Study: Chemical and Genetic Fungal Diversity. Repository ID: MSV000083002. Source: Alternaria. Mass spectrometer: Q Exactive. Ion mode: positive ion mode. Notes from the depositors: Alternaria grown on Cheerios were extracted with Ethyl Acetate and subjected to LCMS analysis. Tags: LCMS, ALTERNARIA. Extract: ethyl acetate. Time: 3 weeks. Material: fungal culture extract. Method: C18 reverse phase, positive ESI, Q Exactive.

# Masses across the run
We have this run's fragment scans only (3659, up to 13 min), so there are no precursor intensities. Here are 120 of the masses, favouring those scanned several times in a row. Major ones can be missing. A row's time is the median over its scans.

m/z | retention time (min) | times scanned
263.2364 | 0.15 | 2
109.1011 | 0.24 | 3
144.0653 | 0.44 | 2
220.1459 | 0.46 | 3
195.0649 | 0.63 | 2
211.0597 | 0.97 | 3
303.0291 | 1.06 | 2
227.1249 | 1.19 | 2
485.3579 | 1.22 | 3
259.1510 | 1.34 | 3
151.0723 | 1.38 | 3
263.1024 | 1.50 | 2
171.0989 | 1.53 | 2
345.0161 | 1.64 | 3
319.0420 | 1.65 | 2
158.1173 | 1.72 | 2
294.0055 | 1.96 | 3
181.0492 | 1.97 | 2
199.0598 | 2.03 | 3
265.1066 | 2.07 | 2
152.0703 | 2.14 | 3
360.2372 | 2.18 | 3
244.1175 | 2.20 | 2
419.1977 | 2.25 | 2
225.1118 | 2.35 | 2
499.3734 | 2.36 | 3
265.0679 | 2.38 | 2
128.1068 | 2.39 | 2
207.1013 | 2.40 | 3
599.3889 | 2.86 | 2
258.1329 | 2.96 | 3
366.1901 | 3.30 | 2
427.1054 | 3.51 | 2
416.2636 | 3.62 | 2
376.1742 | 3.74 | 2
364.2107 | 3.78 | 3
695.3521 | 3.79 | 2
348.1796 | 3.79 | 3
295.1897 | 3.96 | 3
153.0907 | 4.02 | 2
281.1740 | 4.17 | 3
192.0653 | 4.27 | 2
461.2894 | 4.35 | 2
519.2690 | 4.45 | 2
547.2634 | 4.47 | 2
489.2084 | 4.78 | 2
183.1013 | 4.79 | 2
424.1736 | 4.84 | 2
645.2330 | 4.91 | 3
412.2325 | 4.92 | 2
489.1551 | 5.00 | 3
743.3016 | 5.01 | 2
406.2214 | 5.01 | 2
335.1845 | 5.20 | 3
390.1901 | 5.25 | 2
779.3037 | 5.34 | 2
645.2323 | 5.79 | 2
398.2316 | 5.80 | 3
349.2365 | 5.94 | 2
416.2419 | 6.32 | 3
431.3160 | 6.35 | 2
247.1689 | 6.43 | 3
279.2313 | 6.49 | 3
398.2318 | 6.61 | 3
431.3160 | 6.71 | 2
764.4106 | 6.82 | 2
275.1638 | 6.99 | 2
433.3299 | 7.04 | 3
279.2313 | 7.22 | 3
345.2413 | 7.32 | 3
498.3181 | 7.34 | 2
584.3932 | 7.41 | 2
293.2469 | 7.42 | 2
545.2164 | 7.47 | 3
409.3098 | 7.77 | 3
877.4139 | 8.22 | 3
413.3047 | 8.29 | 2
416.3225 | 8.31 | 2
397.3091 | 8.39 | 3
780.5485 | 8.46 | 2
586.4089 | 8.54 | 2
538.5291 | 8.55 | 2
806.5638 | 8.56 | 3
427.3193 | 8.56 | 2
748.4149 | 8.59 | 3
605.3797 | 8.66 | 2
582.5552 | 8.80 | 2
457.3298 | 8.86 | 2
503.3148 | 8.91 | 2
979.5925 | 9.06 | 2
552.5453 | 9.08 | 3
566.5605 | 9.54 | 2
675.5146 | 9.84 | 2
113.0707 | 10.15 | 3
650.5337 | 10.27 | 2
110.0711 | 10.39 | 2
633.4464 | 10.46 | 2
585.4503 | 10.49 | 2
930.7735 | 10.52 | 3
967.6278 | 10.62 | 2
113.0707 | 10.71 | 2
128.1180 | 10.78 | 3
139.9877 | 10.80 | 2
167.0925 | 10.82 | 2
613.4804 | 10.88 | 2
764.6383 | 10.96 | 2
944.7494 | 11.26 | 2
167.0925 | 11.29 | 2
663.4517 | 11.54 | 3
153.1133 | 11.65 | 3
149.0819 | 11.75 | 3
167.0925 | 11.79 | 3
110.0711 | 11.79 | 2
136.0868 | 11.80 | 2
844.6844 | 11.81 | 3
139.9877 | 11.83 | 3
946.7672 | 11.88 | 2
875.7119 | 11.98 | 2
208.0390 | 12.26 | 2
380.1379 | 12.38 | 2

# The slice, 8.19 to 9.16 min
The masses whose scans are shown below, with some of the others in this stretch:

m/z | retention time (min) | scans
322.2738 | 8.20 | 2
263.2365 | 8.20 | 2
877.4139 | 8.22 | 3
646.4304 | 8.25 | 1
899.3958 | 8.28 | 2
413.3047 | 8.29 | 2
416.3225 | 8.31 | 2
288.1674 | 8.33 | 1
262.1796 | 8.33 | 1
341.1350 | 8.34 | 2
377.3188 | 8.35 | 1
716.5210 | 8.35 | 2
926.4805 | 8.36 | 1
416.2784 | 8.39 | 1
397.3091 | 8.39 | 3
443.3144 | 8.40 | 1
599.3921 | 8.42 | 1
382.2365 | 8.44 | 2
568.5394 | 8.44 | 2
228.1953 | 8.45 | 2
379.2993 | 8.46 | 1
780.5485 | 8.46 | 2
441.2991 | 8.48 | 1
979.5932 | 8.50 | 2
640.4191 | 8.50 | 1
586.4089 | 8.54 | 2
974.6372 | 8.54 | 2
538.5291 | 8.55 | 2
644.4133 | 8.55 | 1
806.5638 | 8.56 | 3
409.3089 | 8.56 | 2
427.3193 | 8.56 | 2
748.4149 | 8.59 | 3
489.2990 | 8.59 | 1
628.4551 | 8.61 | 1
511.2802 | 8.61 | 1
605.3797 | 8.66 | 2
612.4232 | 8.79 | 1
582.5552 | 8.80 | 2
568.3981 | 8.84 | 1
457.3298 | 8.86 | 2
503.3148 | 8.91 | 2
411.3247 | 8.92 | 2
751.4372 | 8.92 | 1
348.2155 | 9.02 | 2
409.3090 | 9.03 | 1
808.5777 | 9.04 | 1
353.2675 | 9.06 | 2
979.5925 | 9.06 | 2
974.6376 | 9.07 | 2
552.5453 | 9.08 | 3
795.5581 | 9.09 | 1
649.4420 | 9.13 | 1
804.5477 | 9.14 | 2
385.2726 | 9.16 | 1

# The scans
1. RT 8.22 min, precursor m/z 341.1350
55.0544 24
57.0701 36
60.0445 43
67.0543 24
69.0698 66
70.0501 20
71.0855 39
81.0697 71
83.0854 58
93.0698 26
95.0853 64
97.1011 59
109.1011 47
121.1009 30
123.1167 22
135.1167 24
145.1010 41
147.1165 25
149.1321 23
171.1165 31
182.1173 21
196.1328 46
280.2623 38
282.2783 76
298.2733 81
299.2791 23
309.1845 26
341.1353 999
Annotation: Small ions: 171.1165 C13H15+, 149.1321 C11H17+, 147.1165 C11H15+, 145.1010 C11H13+, 135.1167 C10H15+, 123.1167 C9H15+, 121.1009 C9H13+, 109.1011 C8H13+, 97.1011 C7H13+, 95.0853 C7H11+, 93.0698 C7H9+, 83.0854 C6H11+, 81.0697 C6H9+, 71.0855 C5H11+, 69.0698 C5H9+, 67.0543 C5H7+, 60.0445 C2H6NO+, 57.0701 C4H9+, 55.0544 C4H7+.

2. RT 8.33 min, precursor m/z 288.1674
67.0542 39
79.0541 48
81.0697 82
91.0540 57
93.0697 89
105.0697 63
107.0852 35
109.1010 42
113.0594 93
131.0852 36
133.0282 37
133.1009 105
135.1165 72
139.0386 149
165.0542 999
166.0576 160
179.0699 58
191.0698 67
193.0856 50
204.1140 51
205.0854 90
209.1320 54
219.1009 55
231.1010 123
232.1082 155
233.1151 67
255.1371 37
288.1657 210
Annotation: Best ion formula, uncertain: C18H23O3+. The selected precursor is its M+1 isotope peak.

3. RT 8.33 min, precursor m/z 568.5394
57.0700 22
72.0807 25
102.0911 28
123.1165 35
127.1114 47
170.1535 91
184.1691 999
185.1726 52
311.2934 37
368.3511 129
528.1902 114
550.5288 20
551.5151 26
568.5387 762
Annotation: C34H70N3O3+ fits the precursor's mass; [M+H]+ of C34H69N3O3. Structure not assigned.
Peak assignments:
- 568.5387 C34H70N3O3+ precursor
- 368.3511 C23H46NO2+
- 184.1691 C11H22NO+
- 170.1535 C10H20NO+
- 127.1114 C8H15O+

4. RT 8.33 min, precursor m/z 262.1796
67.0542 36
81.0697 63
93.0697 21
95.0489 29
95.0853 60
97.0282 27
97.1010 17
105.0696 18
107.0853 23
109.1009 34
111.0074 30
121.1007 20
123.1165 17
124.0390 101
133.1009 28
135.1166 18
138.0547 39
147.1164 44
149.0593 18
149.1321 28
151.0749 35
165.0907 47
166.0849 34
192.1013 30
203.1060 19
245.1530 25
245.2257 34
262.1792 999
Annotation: Ion C16H24NO2+, likely [M+H]+ of C16H23NO2; structure open.
Peak assignments:
- 262.1792 C16H24NO2+ precursor
- 245.1530 C16H21O2+ loss of NH3
- 203.1060 C13H15O2+ loss of C3H9N
- 192.1013 C11H14NO2+ loss of C5H10
- 165.0907 C10H13O2+ loss of C6H11N
- 151.0749 C9H11O2+
- 149.1321 C11H17+
- 149.0593 C9H9O2+
- 147.1164 C11H15+
- 138.0547 C7H8NO2+
- 135.1166 C10H15+
- 124.0390 C6H6NO2+
- 123.1165 C9H15+
- 121.1007 C9H13+
- 109.1009 C8H13+
- 107.0853 C8H11+
- 105.0696 C8H9+
- 97.1010 C7H13+
- 97.0282 C5H5O2+
- 95.0853 C7H11+
- 95.0489 C6H7O+
- 93.0697 C7H9+
- 81.0697 C6H9+
- 67.0542 C5H7+
Chance of each structure for C16H23NO2 [M+H]+:
- deoxy-PF1140, CC1CC(C)C2c3c(ccnc3O)OC(C)C2(C)C1 0.04
- C=CC1(C)CC(C)CC(C)C1c1c(O)cc[nH]c1=O 0.04
- CCC1CC(CC)C2C3CC(c4c(O)[nH]c(O)c43)C12 0.03
- something else 0.89

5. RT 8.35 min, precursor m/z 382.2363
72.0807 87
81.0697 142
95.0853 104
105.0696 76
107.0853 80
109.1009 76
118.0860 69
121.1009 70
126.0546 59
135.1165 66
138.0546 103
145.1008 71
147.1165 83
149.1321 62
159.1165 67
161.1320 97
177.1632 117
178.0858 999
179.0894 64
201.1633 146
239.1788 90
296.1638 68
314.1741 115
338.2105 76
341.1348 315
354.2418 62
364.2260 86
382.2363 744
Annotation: The ion is C24H32NO3+.
Peak assignments:
- 382.2363 C24H32NO3+ precursor
- 364.2260 C24H30NO2+ loss of H2O
- 354.2418 C23H32NO2+ loss of CO
- 338.2105 C22H28NO2+ loss of C2H4O
- 314.1741 C19H24NO3+ loss of C5H8
- 296.1638 C19H22NO2+ loss of C5H10O
- 239.1788 C18H23+
- 201.1633 C15H21+
- 178.0858 C10H12NO2+
- 177.1632 C13H21+
- 161.1320 C12H17+
- 159.1165 C12H15+
- 149.1321 C11H17+
- 147.1165 C11H15+
- 145.1008 C11H13+
- 138.0546 C7H8NO2+
- 135.1165 C10H15+
- 126.0546 C6H8NO2+
- 121.1009 C9H13+
- 118.0860 C5H12NO2+
- 109.1009 C8H13+
- 107.0853 C8H11+
- 105.0696 C8H9+
- 95.0853 C7H11+
- 81.0697 C6H9+
- 72.0807 C4H10N+
Chance of each structure:
- CC=CC=CC1C=CC2CC(C)CCC2C1(C)C(=O)c1c(O)[nH]c(C(C)O)c1O as [M+H-H2O]+ 0.06
- CC=CC=CC1C=CC2CC(C)CCC2C1(C)C(=O)C1=C(O)C(=CC)NC1=O as [M+H]+ (in silico) 0.04
- something else 0.90

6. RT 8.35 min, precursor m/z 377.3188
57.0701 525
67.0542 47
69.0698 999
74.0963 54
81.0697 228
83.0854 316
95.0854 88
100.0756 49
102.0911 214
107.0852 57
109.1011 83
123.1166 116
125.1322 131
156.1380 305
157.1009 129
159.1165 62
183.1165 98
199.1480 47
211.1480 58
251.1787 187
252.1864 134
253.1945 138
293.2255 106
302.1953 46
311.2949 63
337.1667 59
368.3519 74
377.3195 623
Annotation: The ion is C28H41+.
Peak assignments:
- 377.3195 C28H41+ precursor
- 293.2255 C22H29+ loss of C6H12
- 253.1945 C19H25+
- 252.1864 C19H24+•
- 251.1787 C19H23+
- 211.1480 C16H19+
- 199.1480 C15H19+
- 183.1165 C14H15+
- 159.1165 C12H15+
- 157.1009 C12H13+
- 125.1322 C9H17+
- 123.1166 C9H15+
- 109.1011 C8H13+
- 107.0852 C8H11+
- 95.0854 C7H11+
- 83.0854 C6H11+
- 81.0697 C6H9+
- 69.0698 C5H9+
- 67.0542 C5H7+
- 57.0701 C4H9+

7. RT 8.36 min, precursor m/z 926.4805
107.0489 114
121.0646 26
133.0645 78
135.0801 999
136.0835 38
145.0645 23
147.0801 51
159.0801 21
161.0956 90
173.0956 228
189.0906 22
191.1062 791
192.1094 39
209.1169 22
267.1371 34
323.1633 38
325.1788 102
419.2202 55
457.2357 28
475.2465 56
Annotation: [M+NH4]+ of C57H64O10; best candidate, uncertain: CC(C)(c1ccc(OCC(O)COc2ccc(C(C)(C)c3ccc(OCC4CO4)cc3)cc2)cc1)c1ccc(OCC(O)COc2ccc(C(C)(C)c3ccc(OCC4CO4)cc3)cc2)cc1. Likely class: Benzene and substituted derivatives.
Peak assignments:
- 475.2465 C30H35O5+
- 419.2202 C27H31O4+
- 325.1788 C21H25O3+
- 191.1062 C12H15O2+
- 173.0956 C12H13O+
- 161.0956 C11H13O+
- 147.0801 C10H11O+
- 135.0801 C9H11O+
- 133.0645 C9H9O+
- 107.0489 C7H7O+
Chance of each structure for C57H64O10 [M+NH4]+:
- CC(C)(c1ccc(OCC(O)COc2ccc(C(C)(C)c3ccc(OCC4CO4)cc3)cc2)cc1)c1ccc(OCC(O)COc2ccc(C(C)(C)c3ccc(OCC4CO4)cc3)cc2)cc1 0.65
- something else 0.35

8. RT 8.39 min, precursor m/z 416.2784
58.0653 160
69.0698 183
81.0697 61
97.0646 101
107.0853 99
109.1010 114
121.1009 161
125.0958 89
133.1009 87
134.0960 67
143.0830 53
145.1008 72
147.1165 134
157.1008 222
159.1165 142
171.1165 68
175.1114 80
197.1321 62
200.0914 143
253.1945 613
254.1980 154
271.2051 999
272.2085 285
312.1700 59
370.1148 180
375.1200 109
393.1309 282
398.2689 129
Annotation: The ion is C25H38NO4+.
Peak assignments:
- 398.2689 C25H36NO3+ loss of H2O
- 271.2051 C19H27O+
- 253.1945 C19H25+
- 200.0914 C9H14NO4+
- 197.1321 C15H17+
- 175.1114 C12H15O+
- 171.1165 C13H15+
- 159.1165 C12H15+
- 157.1008 C12H13+
- 147.1165 C11H15+
- 145.1008 C11H13+
- 134.0960 C9H12N+
- 125.0958 C8H13O+
- 121.1009 C9H13+
- 109.1010 C8H13+
- 107.0853 C8H11+
- 97.0646 C6H9O+
- 81.0697 C6H9+
- 69.0698 C5H9+
- 58.0653 C3H8N+

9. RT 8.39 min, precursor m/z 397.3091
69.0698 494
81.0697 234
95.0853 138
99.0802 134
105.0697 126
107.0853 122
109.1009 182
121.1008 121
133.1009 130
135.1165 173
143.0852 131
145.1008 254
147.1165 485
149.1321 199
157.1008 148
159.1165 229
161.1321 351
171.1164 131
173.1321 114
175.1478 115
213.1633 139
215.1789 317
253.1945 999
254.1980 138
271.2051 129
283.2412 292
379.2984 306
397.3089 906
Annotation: The ion is C27H41O2+.
Peak assignments:
- 397.3089 C27H41O2+ precursor
- 379.2984 C27H39O+ loss of H2O
- 283.2412 C21H31+
- 271.2051 C19H27O+
- 253.1945 C19H25+
- 215.1789 C16H23+
- 213.1633 C16H21+
- 175.1478 C13H19+
- 173.1321 C13H17+
- 171.1164 C13H15+
- 161.1321 C12H17+
- 159.1165 C12H15+
- 157.1008 C12H13+
- 149.1321 C11H17+
- 147.1165 C11H15+
- 145.1008 C11H13+
- 143.0852 C11H11+
- 135.1165 C10H15+
- 121.1008 C9H13+
- 109.1009 C8H13+
- 107.0853 C8H11+
- 105.0697 C8H9+
- 99.0802 C6H11O+
- 95.0853 C7H11+
- 81.0697 C6H9+
- 69.0698 C5H9+

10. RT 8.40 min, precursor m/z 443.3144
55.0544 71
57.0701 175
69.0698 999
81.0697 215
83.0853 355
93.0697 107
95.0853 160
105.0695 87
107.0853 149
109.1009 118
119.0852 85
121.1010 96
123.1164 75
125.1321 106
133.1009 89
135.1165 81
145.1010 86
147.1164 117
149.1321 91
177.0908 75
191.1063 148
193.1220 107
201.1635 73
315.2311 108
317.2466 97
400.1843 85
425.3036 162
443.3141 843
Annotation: Level 3: related to the [M+H]+ ion of Ergosterol peroxide, CC(C)C(C)C=CC(C)C1CCC2C1(C)CCC1C23C=CC2(CC(O)CCC12C)OO3, with +O -H2 (+13.9793 Da). That gives C28H42O4 ([M+H]+). The formula is firmer than the structure.
Peak assignments:
- 443.3141 C28H43O4+ precursor
- 425.3036 C28H41O3+ loss of H2O
- 191.1063 C12H15O2+
- 149.1321 C11H17+
- 147.1164 C11H15+
- 145.1010 C11H13+
- 135.1165 C10H15+
- 123.1164 C9H15+
- 121.1010 C9H13+
- 119.0852 C9H11+
- 109.1009 C8H13+
- 107.0853 C8H11+
- 105.0695 C8H9+
- 95.0853 C7H11+
- 93.0697 C7H9+
- 83.0853 C6H11+
- 81.0697 C6H9+
- 69.0698 C5H9+
- 57.0701 C4H9+
- 55.0544 C4H7+

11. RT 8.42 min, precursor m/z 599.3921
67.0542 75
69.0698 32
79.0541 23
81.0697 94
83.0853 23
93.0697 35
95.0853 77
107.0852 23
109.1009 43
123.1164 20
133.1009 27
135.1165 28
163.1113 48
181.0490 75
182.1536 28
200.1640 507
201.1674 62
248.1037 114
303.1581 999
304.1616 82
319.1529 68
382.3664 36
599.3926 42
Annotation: Small ions: 95.0853 C7H11+, 81.0697 C6H9+, 67.0542 C5H7+.

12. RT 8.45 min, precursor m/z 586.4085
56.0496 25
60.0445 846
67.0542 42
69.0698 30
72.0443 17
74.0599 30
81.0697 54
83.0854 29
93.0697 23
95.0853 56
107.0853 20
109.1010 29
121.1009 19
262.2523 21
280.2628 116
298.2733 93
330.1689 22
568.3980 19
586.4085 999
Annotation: The ion is C35H56NO6+.
Peak assignments:
- 586.4085 C35H56NO6+ precursor
- 298.2733 C18H36NO2+
- 280.2628 C18H34NO+
- 95.0853 C7H11+
- 81.0697 C6H9+
- 67.0542 C5H7+
- 60.0445 C2H6NO+

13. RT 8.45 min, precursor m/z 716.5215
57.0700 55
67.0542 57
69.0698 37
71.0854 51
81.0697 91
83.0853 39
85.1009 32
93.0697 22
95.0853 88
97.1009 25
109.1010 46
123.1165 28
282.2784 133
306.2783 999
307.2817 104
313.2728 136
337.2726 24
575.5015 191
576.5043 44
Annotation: [M+H]+ of PE 34:2, C39H74NO8P.
Peak assignments:
- 575.5015 C37H67O4+
- 313.2728 C19H37O3+
- 306.2783 C20H36NO+
- 282.2784 C18H36NO+
- 109.1010 C8H13+
- 95.0853 C7H11+
- 81.0697 C6H9+
- 71.0854 C5H11+
- 67.0542 C5H7+
- 57.0700 C4H9+

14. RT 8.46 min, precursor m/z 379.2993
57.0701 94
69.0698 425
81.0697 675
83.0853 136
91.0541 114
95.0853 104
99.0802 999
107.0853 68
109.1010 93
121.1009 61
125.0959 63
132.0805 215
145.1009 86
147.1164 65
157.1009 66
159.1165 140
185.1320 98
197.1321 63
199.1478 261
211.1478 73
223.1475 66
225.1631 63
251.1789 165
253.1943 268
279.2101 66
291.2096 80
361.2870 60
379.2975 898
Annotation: Best ion formula, uncertain: C27H39O+.
Peak assignments:
- 379.2975 C27H39O+ precursor
- 291.2096 C22H27+ loss of C5H12O
- 279.2101 C21H27+
- 253.1943 C19H25+
- 251.1789 C19H23+
- 225.1631 C17H21+
- 223.1475 C17H19+
- 211.1478 C16H19+
- 199.1478 C15H19+
- 197.1321 C15H17+
- 185.1320 C14H17+
- 159.1165 C12H15+
- 157.1009 C12H13+
- 147.1164 C11H15+
- 145.1009 C11H13+
- 125.0959 C8H13O+
- 121.1009 C9H13+
- 109.1010 C8H13+
- 107.0853 C8H11+
- 99.0802 C6H11O+
- 95.0853 C7H11+
- 91.0541 C7H7+
- 83.0853 C6H11+
- 81.0697 C6H9+
- 69.0698 C5H9+
- 57.0701 C4H9+

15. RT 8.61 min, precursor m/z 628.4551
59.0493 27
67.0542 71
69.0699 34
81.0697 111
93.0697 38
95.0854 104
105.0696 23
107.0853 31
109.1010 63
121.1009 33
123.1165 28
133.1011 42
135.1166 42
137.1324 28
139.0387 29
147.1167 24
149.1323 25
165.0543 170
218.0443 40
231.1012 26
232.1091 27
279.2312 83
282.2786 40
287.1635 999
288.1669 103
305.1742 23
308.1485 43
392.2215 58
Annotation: Tentative formulas, best first: C38H62NO6+, score 0.80. If C38H62NO6+: fragment formulas: 308.1485 C16H22NO5+, 287.1635 C18H23O3+, 279.2312 C18H31O2+, 218.0443 C11H8NO4+, 165.0543 C9H9O3+, 135.1166 C10H15+, 109.1010 C8H13+, 95.0854 C7H11+, 81.0697 C6H9+, 67.0542 C5H7+.

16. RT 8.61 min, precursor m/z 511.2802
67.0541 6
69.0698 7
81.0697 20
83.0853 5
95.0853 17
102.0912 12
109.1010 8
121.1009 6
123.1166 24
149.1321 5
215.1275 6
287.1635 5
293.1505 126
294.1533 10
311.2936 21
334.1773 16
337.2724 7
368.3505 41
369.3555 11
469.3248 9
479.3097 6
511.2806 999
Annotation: Small ions: 123.1166 C9H15+, 109.1010 C8H13+, 102.0912 C5H12NO+, 95.0853 C7H11+, 81.0697 C6H9+, 69.0698 C5H9+, 67.0541 C5H7+.

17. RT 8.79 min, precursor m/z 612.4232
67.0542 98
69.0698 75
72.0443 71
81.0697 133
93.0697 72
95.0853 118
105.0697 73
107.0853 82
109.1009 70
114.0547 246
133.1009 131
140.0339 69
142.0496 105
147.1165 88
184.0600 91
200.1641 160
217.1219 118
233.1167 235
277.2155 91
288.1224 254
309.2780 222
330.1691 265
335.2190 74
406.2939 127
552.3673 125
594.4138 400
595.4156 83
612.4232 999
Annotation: Losses from the precursor: H2O to 594.4138. Tentative formulas, best first: C37H58NO6+, score 0.84. If C37H58NO6+: fragments: 594.4138 C37H56NO5+, 552.3673 C34H50NO5+, 406.2939 C24H40NO4+, 330.1691 C19H24NO4+, 309.2780 C20H37O2+, 288.1224 C16H18NO4+, 277.2155 C18H29O2+, 233.1167 C14H17O3+, 217.1219 C14H17O2+, 200.1641 C11H22NO2+, 184.0600 C8H10NO4+, 147.1165 C11H15+, 142.0496 C6H8NO3+, 140.0339 C6H6NO3+, 114.0547 C5H8NO2+, 109.1009 C8H13+, 107.0853 C8H11+, 105.0697 C8H9+, 95.0853 C7H11+, 93.0697 C7H9+, 81.0697 C6H9+, 72.0443 C3H6NO+, 69.0698 C5H9+, 67.0542 C5H7+.

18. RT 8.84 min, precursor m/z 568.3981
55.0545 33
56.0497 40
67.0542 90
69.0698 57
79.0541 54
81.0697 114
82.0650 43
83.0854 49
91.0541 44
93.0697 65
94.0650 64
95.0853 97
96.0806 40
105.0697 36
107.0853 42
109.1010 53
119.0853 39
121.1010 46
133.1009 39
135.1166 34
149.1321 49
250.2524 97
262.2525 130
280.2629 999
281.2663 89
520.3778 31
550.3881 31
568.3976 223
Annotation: Best ion formula, uncertain: C35H54NO5+.
Peak assignments:
- 568.3976 C35H54NO5+ precursor
- 280.2629 C18H34NO+
- 262.2525 C18H32N+
- 250.2524 C17H32N+
- 149.1321 C11H17+
- 121.1010 C9H13+
- 109.1010 C8H13+
- 107.0853 C8H11+
- 96.0806 C6H10N+
- 95.0853 C7H11+
- 94.0650 C6H8N+
- 93.0697 C7H9+
- 91.0541 C7H7+
- 83.0854 C6H11+
- 82.0650 C5H8N+
- 81.0697 C6H9+
- 79.0541 C6H7+
- 69.0698 C5H9+
- 67.0542 C5H7+
- 56.0497 C3H6N+

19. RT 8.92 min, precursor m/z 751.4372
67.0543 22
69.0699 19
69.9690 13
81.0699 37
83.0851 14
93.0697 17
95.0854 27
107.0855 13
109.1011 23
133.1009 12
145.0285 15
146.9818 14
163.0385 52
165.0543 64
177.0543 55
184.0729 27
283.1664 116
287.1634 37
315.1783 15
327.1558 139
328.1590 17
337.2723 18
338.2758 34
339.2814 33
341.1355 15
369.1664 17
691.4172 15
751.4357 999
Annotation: Losses from the precursor: C2H4O2 to 691.4172. Small ions: 109.1011 C8H13+, 107.0855 C8H11+, 95.0854 C7H11+, 93.0697 C7H9+, 83.0851 C6H11+, 81.0699 C6H9+, 69.0699 C5H9+, 67.0543 C5H7+.

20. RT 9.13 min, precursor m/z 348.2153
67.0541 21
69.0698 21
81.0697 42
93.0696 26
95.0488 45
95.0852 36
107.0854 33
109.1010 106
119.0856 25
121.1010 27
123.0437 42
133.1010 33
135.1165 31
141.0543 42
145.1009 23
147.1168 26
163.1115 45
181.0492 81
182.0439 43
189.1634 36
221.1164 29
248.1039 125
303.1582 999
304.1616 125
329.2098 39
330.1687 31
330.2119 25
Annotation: Best ion formula, uncertain: C20H30NO4+.
Peak assignments:
- 303.1582 C18H23O4+ loss of C2H7N
- 248.1039 C14H16O4+•
- 182.0439 C8H8NO4+
- 181.0492 C9H9O4+
- 163.1115 C11H15O+
- 141.0543 C7H9O3+
- 123.0437 C7H7O2+
- 109.1010 C8H13+
- 95.0488 C6H7O+
- 81.0697 C6H9+

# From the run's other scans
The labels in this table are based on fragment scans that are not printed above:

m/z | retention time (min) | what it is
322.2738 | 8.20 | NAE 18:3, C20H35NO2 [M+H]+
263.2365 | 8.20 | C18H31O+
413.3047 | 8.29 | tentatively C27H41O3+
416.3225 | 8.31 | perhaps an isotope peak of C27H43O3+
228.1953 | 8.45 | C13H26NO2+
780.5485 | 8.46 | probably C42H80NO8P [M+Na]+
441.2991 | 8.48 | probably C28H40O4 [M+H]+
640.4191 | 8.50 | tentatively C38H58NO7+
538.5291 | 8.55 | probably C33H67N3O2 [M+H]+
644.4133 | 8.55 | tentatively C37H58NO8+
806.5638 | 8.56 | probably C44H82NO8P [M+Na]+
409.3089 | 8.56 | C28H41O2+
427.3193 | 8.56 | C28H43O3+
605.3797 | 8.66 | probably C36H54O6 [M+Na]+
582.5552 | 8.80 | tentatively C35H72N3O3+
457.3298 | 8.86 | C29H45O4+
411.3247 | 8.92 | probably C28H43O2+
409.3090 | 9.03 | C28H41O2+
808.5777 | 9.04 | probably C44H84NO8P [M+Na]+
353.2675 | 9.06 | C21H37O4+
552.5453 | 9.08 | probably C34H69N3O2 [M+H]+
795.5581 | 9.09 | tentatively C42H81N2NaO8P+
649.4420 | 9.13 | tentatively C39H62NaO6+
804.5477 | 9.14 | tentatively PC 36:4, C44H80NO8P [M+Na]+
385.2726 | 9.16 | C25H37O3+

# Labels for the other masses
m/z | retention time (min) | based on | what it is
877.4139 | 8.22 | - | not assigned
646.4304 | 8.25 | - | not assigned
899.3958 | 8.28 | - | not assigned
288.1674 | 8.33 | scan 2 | perhaps an isotope peak of C18H23O3+
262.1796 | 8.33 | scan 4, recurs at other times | probably C16H23NO2 [M+H]+ (perhaps background, or a peak's tail)
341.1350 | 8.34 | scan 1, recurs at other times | not assigned (perhaps background, or a peak's tail)
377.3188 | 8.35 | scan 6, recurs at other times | C28H41+ (perhaps background, or a peak's tail)
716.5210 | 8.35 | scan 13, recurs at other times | PE 34:2, C39H74NO8P [M+H]+ (perhaps background, or a peak's tail)
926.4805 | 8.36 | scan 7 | tentatively CC(C)(c1ccc(OCC(O)COc2ccc(C(C)(C)c3ccc(OCC4CO4)cc3)cc2)cc1)c1ccc(OCC(O)COc2ccc(C(C)(C)c3ccc(OCC4CO4)cc3)cc2)cc1, C57H64O10 [M+NH4]+, usually a lab contaminant
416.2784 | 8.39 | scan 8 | C25H38NO4+
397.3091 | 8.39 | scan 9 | C27H41O2+
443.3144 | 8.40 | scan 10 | probably C28H42O4 [M+H]+
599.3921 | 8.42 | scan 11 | not assigned
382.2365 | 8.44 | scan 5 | C24H32NO3+
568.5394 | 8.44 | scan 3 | probably C34H69N3O3 [M+H]+
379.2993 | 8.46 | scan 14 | tentatively C27H39O+
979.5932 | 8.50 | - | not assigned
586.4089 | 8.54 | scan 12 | C35H56NO6+
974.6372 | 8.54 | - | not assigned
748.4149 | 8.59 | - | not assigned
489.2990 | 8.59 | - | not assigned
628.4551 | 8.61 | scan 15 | not assigned
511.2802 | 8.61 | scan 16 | not assigned
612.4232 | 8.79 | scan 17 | not assigned
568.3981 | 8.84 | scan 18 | tentatively C35H54NO5+
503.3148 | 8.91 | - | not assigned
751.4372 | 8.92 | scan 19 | not assigned
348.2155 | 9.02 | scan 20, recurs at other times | tentatively C20H30NO4+ (perhaps background, or a peak's tail)
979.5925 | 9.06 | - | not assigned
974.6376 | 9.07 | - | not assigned